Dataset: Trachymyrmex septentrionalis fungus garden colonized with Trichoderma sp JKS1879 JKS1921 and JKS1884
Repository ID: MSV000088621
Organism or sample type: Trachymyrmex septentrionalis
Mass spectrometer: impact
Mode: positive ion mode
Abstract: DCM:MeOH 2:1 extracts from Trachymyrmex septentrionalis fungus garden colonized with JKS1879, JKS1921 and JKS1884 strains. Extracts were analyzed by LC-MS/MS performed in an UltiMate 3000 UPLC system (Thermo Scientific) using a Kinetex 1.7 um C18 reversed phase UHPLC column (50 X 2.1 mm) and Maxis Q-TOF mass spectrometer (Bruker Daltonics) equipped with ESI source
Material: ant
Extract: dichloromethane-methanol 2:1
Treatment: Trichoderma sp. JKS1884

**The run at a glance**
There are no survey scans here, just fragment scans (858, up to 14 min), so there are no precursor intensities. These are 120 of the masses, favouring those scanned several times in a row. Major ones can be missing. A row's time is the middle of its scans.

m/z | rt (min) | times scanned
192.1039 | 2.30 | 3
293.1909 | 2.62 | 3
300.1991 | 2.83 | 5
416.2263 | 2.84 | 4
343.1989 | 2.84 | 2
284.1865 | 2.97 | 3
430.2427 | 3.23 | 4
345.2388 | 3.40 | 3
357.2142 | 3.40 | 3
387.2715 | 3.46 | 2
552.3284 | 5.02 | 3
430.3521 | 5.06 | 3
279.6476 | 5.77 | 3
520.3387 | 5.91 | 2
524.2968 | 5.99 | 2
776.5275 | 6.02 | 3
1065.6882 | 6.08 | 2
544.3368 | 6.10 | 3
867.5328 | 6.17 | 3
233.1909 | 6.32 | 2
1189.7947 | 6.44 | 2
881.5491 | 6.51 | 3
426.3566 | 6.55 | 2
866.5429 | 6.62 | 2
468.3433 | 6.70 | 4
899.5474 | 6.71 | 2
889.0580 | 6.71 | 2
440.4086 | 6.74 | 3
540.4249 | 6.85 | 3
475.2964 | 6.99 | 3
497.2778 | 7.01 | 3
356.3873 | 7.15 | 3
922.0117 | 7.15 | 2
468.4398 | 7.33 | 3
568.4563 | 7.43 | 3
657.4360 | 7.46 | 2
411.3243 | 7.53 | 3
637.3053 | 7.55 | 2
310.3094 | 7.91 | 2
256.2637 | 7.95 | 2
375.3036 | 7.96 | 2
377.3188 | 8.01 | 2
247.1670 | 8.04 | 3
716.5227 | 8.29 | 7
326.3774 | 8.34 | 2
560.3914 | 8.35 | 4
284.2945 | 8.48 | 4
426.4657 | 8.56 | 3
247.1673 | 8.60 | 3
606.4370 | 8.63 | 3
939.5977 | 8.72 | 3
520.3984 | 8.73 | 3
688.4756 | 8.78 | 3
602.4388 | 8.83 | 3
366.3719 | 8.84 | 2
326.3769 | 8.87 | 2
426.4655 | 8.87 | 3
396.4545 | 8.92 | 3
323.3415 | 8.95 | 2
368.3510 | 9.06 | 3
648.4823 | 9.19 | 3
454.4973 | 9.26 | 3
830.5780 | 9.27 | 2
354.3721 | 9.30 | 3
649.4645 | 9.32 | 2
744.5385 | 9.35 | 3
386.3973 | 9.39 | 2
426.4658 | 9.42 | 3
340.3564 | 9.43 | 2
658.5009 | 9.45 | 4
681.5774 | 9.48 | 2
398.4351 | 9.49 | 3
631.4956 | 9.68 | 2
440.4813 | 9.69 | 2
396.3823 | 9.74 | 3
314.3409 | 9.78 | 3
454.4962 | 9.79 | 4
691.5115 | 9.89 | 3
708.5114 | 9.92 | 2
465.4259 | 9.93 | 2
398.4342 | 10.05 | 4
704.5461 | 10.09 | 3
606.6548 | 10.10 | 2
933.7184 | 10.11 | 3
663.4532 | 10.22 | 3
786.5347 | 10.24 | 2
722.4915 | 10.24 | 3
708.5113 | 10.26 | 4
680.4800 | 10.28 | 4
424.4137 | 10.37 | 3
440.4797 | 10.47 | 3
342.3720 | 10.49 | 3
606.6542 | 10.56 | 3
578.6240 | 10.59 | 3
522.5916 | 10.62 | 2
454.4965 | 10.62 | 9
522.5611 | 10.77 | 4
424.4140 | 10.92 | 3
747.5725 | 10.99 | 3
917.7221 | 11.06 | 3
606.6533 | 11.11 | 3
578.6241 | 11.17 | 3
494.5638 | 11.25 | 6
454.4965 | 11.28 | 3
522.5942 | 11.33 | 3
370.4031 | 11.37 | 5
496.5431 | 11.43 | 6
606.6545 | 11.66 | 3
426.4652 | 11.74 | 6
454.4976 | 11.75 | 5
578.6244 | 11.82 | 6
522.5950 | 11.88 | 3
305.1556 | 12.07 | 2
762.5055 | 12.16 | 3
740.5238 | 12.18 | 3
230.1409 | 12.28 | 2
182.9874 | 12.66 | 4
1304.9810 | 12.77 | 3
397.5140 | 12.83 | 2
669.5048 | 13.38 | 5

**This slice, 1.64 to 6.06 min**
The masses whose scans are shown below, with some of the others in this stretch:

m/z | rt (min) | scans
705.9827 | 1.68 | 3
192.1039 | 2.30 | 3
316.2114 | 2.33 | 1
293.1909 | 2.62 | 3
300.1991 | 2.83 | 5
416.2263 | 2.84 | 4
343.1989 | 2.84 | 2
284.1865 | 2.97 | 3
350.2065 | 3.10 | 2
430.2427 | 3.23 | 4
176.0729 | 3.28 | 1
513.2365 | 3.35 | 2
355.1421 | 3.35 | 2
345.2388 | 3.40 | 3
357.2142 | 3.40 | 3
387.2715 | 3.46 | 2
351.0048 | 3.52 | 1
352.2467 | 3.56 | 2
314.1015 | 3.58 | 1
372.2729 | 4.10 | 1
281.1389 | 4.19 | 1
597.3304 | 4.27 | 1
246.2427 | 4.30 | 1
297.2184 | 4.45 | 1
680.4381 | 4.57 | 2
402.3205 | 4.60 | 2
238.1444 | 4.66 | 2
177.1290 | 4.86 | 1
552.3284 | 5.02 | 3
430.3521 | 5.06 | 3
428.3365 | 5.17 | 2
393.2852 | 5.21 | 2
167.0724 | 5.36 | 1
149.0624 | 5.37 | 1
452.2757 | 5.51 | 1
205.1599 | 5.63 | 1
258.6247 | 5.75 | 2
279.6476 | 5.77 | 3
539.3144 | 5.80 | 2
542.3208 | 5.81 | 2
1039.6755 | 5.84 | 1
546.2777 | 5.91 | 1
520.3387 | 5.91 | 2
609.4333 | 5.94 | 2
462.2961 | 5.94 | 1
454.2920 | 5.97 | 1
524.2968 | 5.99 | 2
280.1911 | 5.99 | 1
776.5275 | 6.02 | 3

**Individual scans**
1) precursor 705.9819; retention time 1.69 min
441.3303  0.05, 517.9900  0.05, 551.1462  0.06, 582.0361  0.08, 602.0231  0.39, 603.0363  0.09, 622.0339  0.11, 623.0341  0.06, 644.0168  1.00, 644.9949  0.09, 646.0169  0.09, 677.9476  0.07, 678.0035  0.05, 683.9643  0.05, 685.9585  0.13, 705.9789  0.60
Formula C19H22FNO20S2 ([M+K]+), rings plus double bonds: 9. No structure assigned.
Peak formulas, by exact mass: m/z 705.9789 C19H22FKNO20S2+ precursor; m/z 677.9476 C17H18FKNO20S2+; m/z 646.0169 C18H22FKNO19S+; m/z 644.0168 C19H22FKO19S+•; m/z 622.0339 C19H21KNO20+; m/z 603.0363 C19H20FO19S+; m/z 602.0231 C17H22FKNO17S+

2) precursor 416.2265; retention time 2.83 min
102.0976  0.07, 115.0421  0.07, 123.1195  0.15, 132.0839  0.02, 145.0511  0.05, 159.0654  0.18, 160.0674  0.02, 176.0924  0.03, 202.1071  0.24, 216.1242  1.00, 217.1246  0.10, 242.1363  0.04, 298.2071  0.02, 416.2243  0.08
Likely formula C20H33NO8 ([M+H]+, ion C20H34NO8+). Estimated probability 0.98.
Peak formulas, by exact mass: m/z 216.1242 C10H18NO4+; m/z 202.1071 C9H16NO4+; m/z 159.0654 C7H11O4+; m/z 145.0511 C6H9O4+
Ranked candidates for C20H33NO8 [M+H]+: COC(=O)CCC(=O)OCCN1C(C)(C)CC(OC(=O)CCC(=O)O)CC1(C)C (in silico), p=0.17; other, p=0.83

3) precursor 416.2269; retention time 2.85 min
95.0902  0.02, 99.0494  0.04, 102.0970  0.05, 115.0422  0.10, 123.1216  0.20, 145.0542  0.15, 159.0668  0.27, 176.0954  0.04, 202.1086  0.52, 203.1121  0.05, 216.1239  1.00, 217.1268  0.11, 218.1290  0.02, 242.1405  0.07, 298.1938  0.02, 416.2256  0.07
Likely formula C20H33NO8 ([M+H]+, ion C20H34NO8+). Estimated probability 0.98.
Peak formulas, by exact mass: m/z 416.2256 C20H34NO8+ precursor; m/z 242.1405 C12H20NO4+; m/z 216.1239 C10H18NO4+; m/z 202.1086 C9H16NO4+; m/z 159.0668 C7H11O4+; m/z 145.0542 C9H7NO+•; m/z 115.0422 C8H5N+•
Ranked candidates for C20H33NO8 [M+H]+: COC(=O)CCC(=O)OCCN1C(C)(C)CC(OC(=O)CCC(=O)O)CC1(C)C (in silico), p=0.17; other, p=0.83

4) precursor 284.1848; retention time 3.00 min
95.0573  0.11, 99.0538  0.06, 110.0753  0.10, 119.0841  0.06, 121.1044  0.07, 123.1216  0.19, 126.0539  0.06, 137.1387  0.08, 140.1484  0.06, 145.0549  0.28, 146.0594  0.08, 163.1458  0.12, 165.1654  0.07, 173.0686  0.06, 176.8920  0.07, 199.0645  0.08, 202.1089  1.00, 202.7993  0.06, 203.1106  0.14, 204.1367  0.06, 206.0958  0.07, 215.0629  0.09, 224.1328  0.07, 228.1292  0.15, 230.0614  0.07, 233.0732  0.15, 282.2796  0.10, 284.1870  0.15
Best ion formula, uncertain: C15H26NO4+.

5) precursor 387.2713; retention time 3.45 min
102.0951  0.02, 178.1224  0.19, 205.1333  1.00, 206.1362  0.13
The ion is C20H36N4NaO2+. Estimated probability 0.98.

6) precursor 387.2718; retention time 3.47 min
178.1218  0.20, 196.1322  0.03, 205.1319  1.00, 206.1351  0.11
The ion is C20H36N4NaO2+. Estimated probability 0.98.
Peak formulas, by exact mass: m/z 205.1319 C10H18N2NaO+; m/z 178.1218 C9H17NNaO+

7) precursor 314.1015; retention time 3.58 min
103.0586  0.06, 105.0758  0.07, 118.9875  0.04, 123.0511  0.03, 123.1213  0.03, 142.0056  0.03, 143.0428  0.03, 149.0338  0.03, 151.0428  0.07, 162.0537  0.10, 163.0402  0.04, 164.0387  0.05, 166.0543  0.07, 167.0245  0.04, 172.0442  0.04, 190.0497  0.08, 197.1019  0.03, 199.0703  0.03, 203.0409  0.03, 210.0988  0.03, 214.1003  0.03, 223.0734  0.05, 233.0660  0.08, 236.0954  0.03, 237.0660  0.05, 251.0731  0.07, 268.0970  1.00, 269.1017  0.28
Likely formula C17H15NO5 ([M+H]+, ion C17H16NO5+). Estimated probability 0.92. Likely class: Carboxylic acids and derivatives.
Peak formulas, by exact mass: m/z 268.0970 C16H14NO3+; m/z 251.0731 C16H11O3+; m/z 190.0497 C10H8NO3+; m/z 163.0402 C9H7O3+
Ranked candidates for C17H15NO5 [M+H]+: O=C(O)C(Cc1ccccc1)N1Cc2c(O)cc(O)cc2C1=O (in silico), p=0.19; other, p=0.81

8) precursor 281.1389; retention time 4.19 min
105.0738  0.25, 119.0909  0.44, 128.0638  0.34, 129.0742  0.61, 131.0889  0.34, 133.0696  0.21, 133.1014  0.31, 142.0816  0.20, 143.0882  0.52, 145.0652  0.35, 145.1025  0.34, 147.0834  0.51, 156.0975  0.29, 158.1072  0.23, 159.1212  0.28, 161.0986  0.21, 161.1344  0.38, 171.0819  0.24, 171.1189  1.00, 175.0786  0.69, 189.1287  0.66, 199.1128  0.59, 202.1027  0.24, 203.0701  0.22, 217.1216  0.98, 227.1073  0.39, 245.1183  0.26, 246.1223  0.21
The ion is C15H21O5+. This scan alone may not settle the call.

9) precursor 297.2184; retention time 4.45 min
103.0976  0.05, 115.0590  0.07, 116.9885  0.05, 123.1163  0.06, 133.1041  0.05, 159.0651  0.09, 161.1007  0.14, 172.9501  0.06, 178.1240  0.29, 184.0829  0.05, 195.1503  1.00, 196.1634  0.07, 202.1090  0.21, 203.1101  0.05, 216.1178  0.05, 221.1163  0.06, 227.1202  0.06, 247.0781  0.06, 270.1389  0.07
Likely formula C16H28N2O3 ([M+H]+, ion C16H29N2O3+). This scan alone may not settle the call. Estimated probability 0.73.
Peak formulas, by exact mass: m/z 195.1503 C11H19N2O+; m/z 178.1240 C11H16NO+; m/z 123.1163 C9H15+

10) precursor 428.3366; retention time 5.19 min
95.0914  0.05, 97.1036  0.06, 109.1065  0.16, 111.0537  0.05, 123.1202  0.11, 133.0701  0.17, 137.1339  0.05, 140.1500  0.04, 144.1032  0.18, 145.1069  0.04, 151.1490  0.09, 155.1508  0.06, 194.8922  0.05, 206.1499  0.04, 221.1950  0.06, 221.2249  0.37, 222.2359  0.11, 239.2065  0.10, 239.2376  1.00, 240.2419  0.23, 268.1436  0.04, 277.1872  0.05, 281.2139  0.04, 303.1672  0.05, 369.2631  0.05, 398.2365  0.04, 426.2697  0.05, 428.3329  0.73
Fragments with one fitting formula: 151.1490 C11H19+, 137.1339 C10H17+.

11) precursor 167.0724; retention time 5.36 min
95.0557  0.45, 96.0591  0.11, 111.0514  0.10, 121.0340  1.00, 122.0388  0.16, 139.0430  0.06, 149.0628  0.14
Best ion formula, uncertain: C6H15O3S+. This ion alone may not settle the call. Much of the strong signal is not assigned to this ion.

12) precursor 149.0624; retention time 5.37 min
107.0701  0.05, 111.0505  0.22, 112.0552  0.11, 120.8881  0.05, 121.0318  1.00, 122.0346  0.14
Likely formula C6H12O2S ([M+H]+, ion C6H13O2S+). Estimated probability 0.95.
Peak formulas, by exact mass: m/z 121.0318 C4H9O2S+
Ranked candidates: Ethyl 3-mercaptobutyrate, CCOC(=O)CC(C)S as [M+H]+, p=0.16; (2-ethoxy-2-oxoethyl)dimethylsulfanium, CCOC(=O)C[S+](C)C as [M]+, p=0.06; CCOC(=O)CCSC as [M+H]+, p=0.04; other, p=0.74

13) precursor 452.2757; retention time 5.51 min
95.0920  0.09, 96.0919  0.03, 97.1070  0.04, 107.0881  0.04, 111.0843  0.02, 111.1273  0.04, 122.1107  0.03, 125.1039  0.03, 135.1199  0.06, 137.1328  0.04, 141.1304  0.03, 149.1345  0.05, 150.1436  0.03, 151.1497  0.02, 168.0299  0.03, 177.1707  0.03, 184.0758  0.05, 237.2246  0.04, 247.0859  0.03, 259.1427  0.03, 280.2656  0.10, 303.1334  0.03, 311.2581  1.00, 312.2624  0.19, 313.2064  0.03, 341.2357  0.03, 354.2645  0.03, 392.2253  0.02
lysophosphatidylethanolamine; LPE 16:1; C21H42NO7P; [M+H]+.
Peak formulas, by exact mass: m/z 311.2581 C19H35O3+; m/z 280.2656 C18H34NO+; m/z 149.1345 C11H17+; m/z 137.1328 C10H17+

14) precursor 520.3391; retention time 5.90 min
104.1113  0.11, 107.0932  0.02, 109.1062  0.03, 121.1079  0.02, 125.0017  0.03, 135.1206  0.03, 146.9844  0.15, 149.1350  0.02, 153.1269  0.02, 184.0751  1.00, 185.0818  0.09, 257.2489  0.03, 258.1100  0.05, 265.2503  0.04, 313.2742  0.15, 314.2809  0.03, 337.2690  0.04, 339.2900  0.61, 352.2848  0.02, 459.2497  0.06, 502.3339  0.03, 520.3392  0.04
Tentatively the lipid LPC 18:2 (C26H50NO7P, [M+H]+). Estimated probability 0.59.
Peak formulas, by exact mass: m/z 520.3392 C26H51NO7P+ precursor; m/z 339.2900 C21H39O3+; m/z 313.2742 C19H37O3+; m/z 258.1100 C8H21NO6P+; m/z 185.0818 C9H13O4+; m/z 184.0751 C5H15NO4P+; m/z 146.9844 C4H4O4P+

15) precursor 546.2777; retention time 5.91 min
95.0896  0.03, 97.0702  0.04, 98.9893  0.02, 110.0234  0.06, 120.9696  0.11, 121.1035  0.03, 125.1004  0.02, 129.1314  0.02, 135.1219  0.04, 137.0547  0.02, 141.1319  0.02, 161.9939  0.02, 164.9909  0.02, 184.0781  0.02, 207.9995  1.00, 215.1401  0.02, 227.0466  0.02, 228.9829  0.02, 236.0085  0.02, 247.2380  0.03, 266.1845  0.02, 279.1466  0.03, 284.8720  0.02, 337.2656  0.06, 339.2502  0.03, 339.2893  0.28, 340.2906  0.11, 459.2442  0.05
Likely formula C24H46NO9P ([M+Na]+, ion C24H46NNaO9P+). Estimated probability 0.93. Likely class: Glycerophospholipids.
Peak formulas, by exact mass: m/z 207.9995 C3H8NNaO6P+; m/z 120.9696 C2H2O4P+; m/z 110.0234 C5H4NO2+

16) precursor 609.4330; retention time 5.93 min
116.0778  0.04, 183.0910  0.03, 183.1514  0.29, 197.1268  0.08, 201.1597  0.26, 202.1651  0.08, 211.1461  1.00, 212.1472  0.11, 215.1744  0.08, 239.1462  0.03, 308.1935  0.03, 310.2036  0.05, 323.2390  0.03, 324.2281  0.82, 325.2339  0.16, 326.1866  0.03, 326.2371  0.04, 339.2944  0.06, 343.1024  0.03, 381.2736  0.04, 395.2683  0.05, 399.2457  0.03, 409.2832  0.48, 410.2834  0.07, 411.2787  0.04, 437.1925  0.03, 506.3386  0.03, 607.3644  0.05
Likely formula C31H56N6O6 ([M+H]+, ion C31H57N6O6+). Estimated probability 0.80.
Peak formulas, by exact mass: m/z 409.2832 C21H37N4O4+; m/z 395.2683 C20H35N4O4+; m/z 381.2736 C16H37N4O6+; m/z 211.1461 C11H19N2O2+; m/z 197.1268 C5H17N4O4+; m/z 183.1514 C10H19N2O+
Ranked candidates for C31H56N6O6 [M+H]+: CCC(C)C(NC(=O)C1CCCN1)C(=O)NC(CC(C)C)C(=O)NC(C)(C)C(=O)N1CCCC1C(=O)NC(CO)C(C)C, p=0.12; other, p=0.88

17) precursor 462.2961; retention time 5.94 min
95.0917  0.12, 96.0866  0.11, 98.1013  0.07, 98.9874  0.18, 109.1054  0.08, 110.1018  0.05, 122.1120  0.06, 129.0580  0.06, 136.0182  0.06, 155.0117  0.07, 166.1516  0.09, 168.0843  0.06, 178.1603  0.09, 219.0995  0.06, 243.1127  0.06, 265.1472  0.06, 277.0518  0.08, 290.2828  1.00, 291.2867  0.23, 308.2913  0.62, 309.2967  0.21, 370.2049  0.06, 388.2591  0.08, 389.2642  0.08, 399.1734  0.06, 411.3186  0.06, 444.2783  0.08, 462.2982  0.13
Best ion formula, uncertain: C23H45NO6P+. This scan alone may not settle the call.

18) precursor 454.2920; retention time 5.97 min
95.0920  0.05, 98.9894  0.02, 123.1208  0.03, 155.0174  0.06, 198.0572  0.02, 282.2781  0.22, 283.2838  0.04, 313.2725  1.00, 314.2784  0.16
Level 3: LPE 16:0 | C21H44NO7P | [M+H]+. The spectrum gives chain length, not branching or attachment site.

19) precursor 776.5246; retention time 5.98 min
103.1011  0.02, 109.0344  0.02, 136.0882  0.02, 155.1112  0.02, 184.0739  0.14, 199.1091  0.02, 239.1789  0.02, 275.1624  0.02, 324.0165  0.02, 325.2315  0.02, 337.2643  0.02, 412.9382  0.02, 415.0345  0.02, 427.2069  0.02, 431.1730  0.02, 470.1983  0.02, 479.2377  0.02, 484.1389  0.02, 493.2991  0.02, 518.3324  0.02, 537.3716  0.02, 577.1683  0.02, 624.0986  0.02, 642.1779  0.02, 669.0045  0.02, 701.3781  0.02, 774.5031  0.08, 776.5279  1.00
Level 3: PC 36:7 | C44H74NO8P | [M+H]+. Sum composition; the individual chains are not resolved.
Peak formulas, by exact mass: m/z 776.5279 C44H75NO8P+ precursor; m/z 537.3716 C31H54O5P+; m/z 470.1983 C22H33NO8P+; m/z 337.2643 C20H35NO3+•; m/z 199.1091 C7H20O4P+; m/z 184.0739 C5H15NO4P+

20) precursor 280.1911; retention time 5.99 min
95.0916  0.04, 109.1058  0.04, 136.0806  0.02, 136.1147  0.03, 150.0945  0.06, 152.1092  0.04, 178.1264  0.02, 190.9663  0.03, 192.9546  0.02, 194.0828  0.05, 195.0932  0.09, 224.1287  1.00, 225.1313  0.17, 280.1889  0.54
Losses from the precursor: C4H8 to 224.1287. Tentative formulas, best first: C16H26NO3+ 0.25. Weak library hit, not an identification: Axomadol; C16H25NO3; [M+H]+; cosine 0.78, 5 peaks.

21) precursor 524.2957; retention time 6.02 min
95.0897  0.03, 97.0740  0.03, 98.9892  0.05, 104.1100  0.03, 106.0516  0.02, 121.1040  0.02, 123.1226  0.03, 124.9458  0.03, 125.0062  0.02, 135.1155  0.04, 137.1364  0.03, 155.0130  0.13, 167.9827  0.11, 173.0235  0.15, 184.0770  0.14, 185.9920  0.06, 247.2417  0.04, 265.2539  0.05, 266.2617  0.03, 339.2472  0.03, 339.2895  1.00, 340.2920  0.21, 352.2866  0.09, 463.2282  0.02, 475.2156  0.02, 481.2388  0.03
Elutes with scan 15, and the two masses fit one molecule, C24H46NO9P, as [M+Na]+ there and [M+H]+ here. Tentatively the lipid LPS 18:1 (C24H46NO9P, [M+H]+). Estimated probability 0.64.
Peak formulas, by exact mass: m/z 352.2866 C21H38NO3+; m/z 339.2895 C21H39O3+; m/z 265.2539 C18H33O+; m/z 184.0770 C12H10NO+

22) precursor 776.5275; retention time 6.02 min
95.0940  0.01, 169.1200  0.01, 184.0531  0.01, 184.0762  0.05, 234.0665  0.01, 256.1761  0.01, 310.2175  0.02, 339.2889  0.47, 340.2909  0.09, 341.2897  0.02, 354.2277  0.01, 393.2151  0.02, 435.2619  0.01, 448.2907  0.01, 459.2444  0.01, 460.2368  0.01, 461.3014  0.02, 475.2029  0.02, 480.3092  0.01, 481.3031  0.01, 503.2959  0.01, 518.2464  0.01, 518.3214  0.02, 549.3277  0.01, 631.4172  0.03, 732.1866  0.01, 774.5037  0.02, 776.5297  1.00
Best ion formula, uncertain: C38H71N7NaO8+. This ion alone may not settle the call. Estimated probability 0.71.
Peak formulas, by exact mass: m/z 776.5297 C38H71N7NaO8+ precursor; m/z 341.2897 C16H38N4NaO2+; m/z 184.0762 C12H10NO+

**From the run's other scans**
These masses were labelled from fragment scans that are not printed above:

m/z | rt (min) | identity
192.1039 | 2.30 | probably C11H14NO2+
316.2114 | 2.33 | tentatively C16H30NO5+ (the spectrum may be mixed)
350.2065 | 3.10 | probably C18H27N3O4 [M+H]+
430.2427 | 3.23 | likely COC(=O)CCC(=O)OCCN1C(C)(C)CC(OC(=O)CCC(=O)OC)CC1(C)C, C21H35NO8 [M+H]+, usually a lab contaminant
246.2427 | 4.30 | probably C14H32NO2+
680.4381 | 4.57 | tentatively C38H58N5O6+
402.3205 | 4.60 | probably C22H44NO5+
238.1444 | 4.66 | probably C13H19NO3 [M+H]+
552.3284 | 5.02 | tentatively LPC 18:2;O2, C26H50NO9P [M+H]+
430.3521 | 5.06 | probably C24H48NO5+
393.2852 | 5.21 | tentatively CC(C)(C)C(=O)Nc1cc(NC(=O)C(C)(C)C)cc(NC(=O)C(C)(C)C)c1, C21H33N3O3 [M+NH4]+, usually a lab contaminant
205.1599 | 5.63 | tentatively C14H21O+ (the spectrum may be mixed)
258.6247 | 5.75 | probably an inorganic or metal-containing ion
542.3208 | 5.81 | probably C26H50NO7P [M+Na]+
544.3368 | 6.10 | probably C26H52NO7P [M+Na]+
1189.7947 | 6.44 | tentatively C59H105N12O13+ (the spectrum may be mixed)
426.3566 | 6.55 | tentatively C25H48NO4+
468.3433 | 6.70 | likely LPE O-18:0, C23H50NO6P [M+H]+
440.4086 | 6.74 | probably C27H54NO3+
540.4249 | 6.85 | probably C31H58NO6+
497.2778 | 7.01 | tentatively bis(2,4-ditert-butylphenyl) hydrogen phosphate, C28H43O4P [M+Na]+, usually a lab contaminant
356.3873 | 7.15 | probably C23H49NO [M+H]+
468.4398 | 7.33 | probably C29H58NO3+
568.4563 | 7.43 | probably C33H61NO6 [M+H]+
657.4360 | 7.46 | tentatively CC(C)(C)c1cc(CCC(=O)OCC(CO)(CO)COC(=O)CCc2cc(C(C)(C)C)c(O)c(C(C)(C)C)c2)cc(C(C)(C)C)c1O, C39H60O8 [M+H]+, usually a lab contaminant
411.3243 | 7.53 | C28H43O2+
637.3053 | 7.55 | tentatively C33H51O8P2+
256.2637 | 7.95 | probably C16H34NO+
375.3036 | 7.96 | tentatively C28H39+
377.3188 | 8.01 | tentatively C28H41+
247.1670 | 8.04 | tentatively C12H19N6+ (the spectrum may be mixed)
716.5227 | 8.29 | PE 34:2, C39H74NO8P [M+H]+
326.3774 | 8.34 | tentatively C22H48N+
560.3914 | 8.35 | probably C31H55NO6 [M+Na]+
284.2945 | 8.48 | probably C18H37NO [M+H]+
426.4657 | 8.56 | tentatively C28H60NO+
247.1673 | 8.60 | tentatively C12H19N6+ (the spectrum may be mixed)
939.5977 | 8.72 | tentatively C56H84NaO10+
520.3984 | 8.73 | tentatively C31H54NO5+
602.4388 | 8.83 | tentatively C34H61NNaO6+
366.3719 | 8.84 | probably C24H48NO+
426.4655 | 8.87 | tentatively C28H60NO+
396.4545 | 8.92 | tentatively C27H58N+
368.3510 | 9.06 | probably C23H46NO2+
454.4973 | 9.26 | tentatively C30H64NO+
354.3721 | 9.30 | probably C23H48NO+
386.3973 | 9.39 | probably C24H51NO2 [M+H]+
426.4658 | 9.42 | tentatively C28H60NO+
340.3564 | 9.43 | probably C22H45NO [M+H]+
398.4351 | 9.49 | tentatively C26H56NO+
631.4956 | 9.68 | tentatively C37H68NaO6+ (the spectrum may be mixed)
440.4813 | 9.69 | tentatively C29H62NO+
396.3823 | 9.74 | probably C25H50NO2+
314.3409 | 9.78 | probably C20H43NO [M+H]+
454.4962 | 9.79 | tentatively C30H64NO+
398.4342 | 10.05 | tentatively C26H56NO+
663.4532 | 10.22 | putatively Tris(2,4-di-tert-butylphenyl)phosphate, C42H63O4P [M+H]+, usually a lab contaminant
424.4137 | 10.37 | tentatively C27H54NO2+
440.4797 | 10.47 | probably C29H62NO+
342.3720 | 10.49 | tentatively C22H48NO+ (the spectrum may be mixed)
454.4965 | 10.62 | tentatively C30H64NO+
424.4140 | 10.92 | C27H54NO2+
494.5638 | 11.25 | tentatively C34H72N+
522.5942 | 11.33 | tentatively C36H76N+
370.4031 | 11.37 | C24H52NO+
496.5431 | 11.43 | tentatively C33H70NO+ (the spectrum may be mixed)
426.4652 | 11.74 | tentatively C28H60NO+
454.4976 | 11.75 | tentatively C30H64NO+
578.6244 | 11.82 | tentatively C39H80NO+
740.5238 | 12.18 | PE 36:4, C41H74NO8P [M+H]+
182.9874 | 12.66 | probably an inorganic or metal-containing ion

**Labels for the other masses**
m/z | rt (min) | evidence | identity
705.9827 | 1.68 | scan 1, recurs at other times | probably C19H22FNO20S2 [M+K]+ (perhaps background, or a peak's tail)
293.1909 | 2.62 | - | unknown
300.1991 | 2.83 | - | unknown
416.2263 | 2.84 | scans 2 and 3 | probably C20H33NO8 [M+H]+
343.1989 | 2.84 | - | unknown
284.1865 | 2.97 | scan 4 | tentatively C15H26NO4+
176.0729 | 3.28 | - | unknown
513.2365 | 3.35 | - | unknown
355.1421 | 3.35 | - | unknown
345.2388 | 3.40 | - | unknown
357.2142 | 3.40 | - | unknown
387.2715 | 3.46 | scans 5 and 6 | C20H36N4NaO2+
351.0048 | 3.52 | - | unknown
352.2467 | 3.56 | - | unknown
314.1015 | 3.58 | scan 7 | probably C17H15NO5 [M+H]+
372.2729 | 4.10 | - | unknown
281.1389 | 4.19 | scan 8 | probably C15H21O5+
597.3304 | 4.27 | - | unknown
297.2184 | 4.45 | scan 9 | probably C16H28N2O3 [M+H]+
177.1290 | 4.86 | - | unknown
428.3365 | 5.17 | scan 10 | unknown
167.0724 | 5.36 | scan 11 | tentatively C6H15O3S+ (the spectrum may be mixed)
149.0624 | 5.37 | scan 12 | probably C6H12O2S [M+H]+
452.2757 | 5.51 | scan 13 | LPE 16:1, C21H42NO7P [M+H]+
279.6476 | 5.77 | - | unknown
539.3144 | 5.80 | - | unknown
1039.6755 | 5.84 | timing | probably [2M+H]+ of the molecule that gives 520.3387 (tentatively LPC 18:2)
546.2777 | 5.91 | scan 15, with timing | probably [M+Na]+ of the molecule that gives 524.2968 (tentatively LPS 18:1)
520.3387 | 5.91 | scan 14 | tentatively LPC 18:2, C26H50NO7P [M+H]+
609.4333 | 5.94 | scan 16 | probably C31H56N6O6 [M+H]+
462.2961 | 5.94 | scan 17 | tentatively C23H45NO6P+
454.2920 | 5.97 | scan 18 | LPE 16:0, C21H44NO7P [M+H]+
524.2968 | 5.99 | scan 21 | tentatively LPS 18:1, C24H46NO9P [M+H]+
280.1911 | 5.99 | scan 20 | unknown
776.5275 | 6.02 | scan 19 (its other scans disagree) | PC 36:7, C44H74NO8P [M+H]+
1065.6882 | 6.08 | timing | probably [2M+Na]+ of the molecule that gives 544.3368 (C26H52NO7P)
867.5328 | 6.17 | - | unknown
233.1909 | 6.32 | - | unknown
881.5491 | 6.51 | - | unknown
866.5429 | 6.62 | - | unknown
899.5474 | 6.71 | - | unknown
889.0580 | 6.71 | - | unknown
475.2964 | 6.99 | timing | probably [M+H]+ of the molecule that gives 497.2778 (C28H43O4P), usually a lab contaminant
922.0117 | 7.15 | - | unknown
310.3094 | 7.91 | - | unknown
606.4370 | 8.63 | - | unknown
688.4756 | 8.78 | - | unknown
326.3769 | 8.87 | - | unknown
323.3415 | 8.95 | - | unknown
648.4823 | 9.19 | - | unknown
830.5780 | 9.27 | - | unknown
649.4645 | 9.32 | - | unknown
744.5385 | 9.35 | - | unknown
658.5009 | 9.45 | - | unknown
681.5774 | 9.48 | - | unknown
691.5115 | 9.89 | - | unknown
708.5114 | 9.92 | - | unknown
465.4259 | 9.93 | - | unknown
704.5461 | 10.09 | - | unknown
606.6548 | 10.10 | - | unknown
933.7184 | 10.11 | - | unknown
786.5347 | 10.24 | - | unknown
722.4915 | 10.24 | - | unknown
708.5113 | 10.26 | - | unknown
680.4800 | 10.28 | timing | probably [M+NH4]+ of the molecule that gives 663.4532 (putatively Tris(2,4-di-tert-butylphenyl)phosphate), usually a lab contaminant
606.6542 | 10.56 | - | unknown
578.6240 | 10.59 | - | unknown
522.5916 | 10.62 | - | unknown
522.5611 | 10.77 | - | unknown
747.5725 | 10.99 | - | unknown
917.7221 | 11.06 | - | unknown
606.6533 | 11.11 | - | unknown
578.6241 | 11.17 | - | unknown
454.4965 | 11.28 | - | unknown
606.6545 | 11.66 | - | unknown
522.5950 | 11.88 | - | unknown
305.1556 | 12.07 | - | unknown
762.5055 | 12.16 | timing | probably [M+Na]+ of the molecule that gives 740.5238 (PE 36:4)
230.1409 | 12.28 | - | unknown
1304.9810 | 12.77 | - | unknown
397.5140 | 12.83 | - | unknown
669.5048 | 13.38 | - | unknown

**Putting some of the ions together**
- At 5.91 min, 2 masses probably come from one molecule, tentatively LPC 18:2 (C26H50NO7P): 520.3387 [M+H]+ and 1039.6755 [2M+H]+.
- At 5.99 min, 2 masses probably come from one molecule, tentatively LPS 18:1 (C24H46NO9P): 524.2968 [M+H]+ and 546.2777 [M+Na]+.
- At 6.10 min, 2 masses probably come from one molecule, C26H52NO7P: 544.3368 [M+Na]+ and 1065.6882 [2M+Na]+.
- At 7.01 min, 2 masses probably come from one molecule, tentatively bis(2,4-ditert-butylphenyl) hydrogen phosphate (C28H43O4P), usually a lab contaminant: 497.2778 [M+Na]+ and 475.2964 [M+H]+.
- At 10.22 min, 2 masses probably come from one molecule, putatively Tris(2,4-di-tert-butylphenyl)phosphate (C42H63O4P), usually a lab contaminant: 663.4532 [M+H]+ and 680.4800 [M+NH4]+.
- At 12.18 min, 2 masses probably come from one molecule, PE 36:4 (C41H74NO8P): 740.5238 [M+H]+ and 762.5055 [M+Na]+.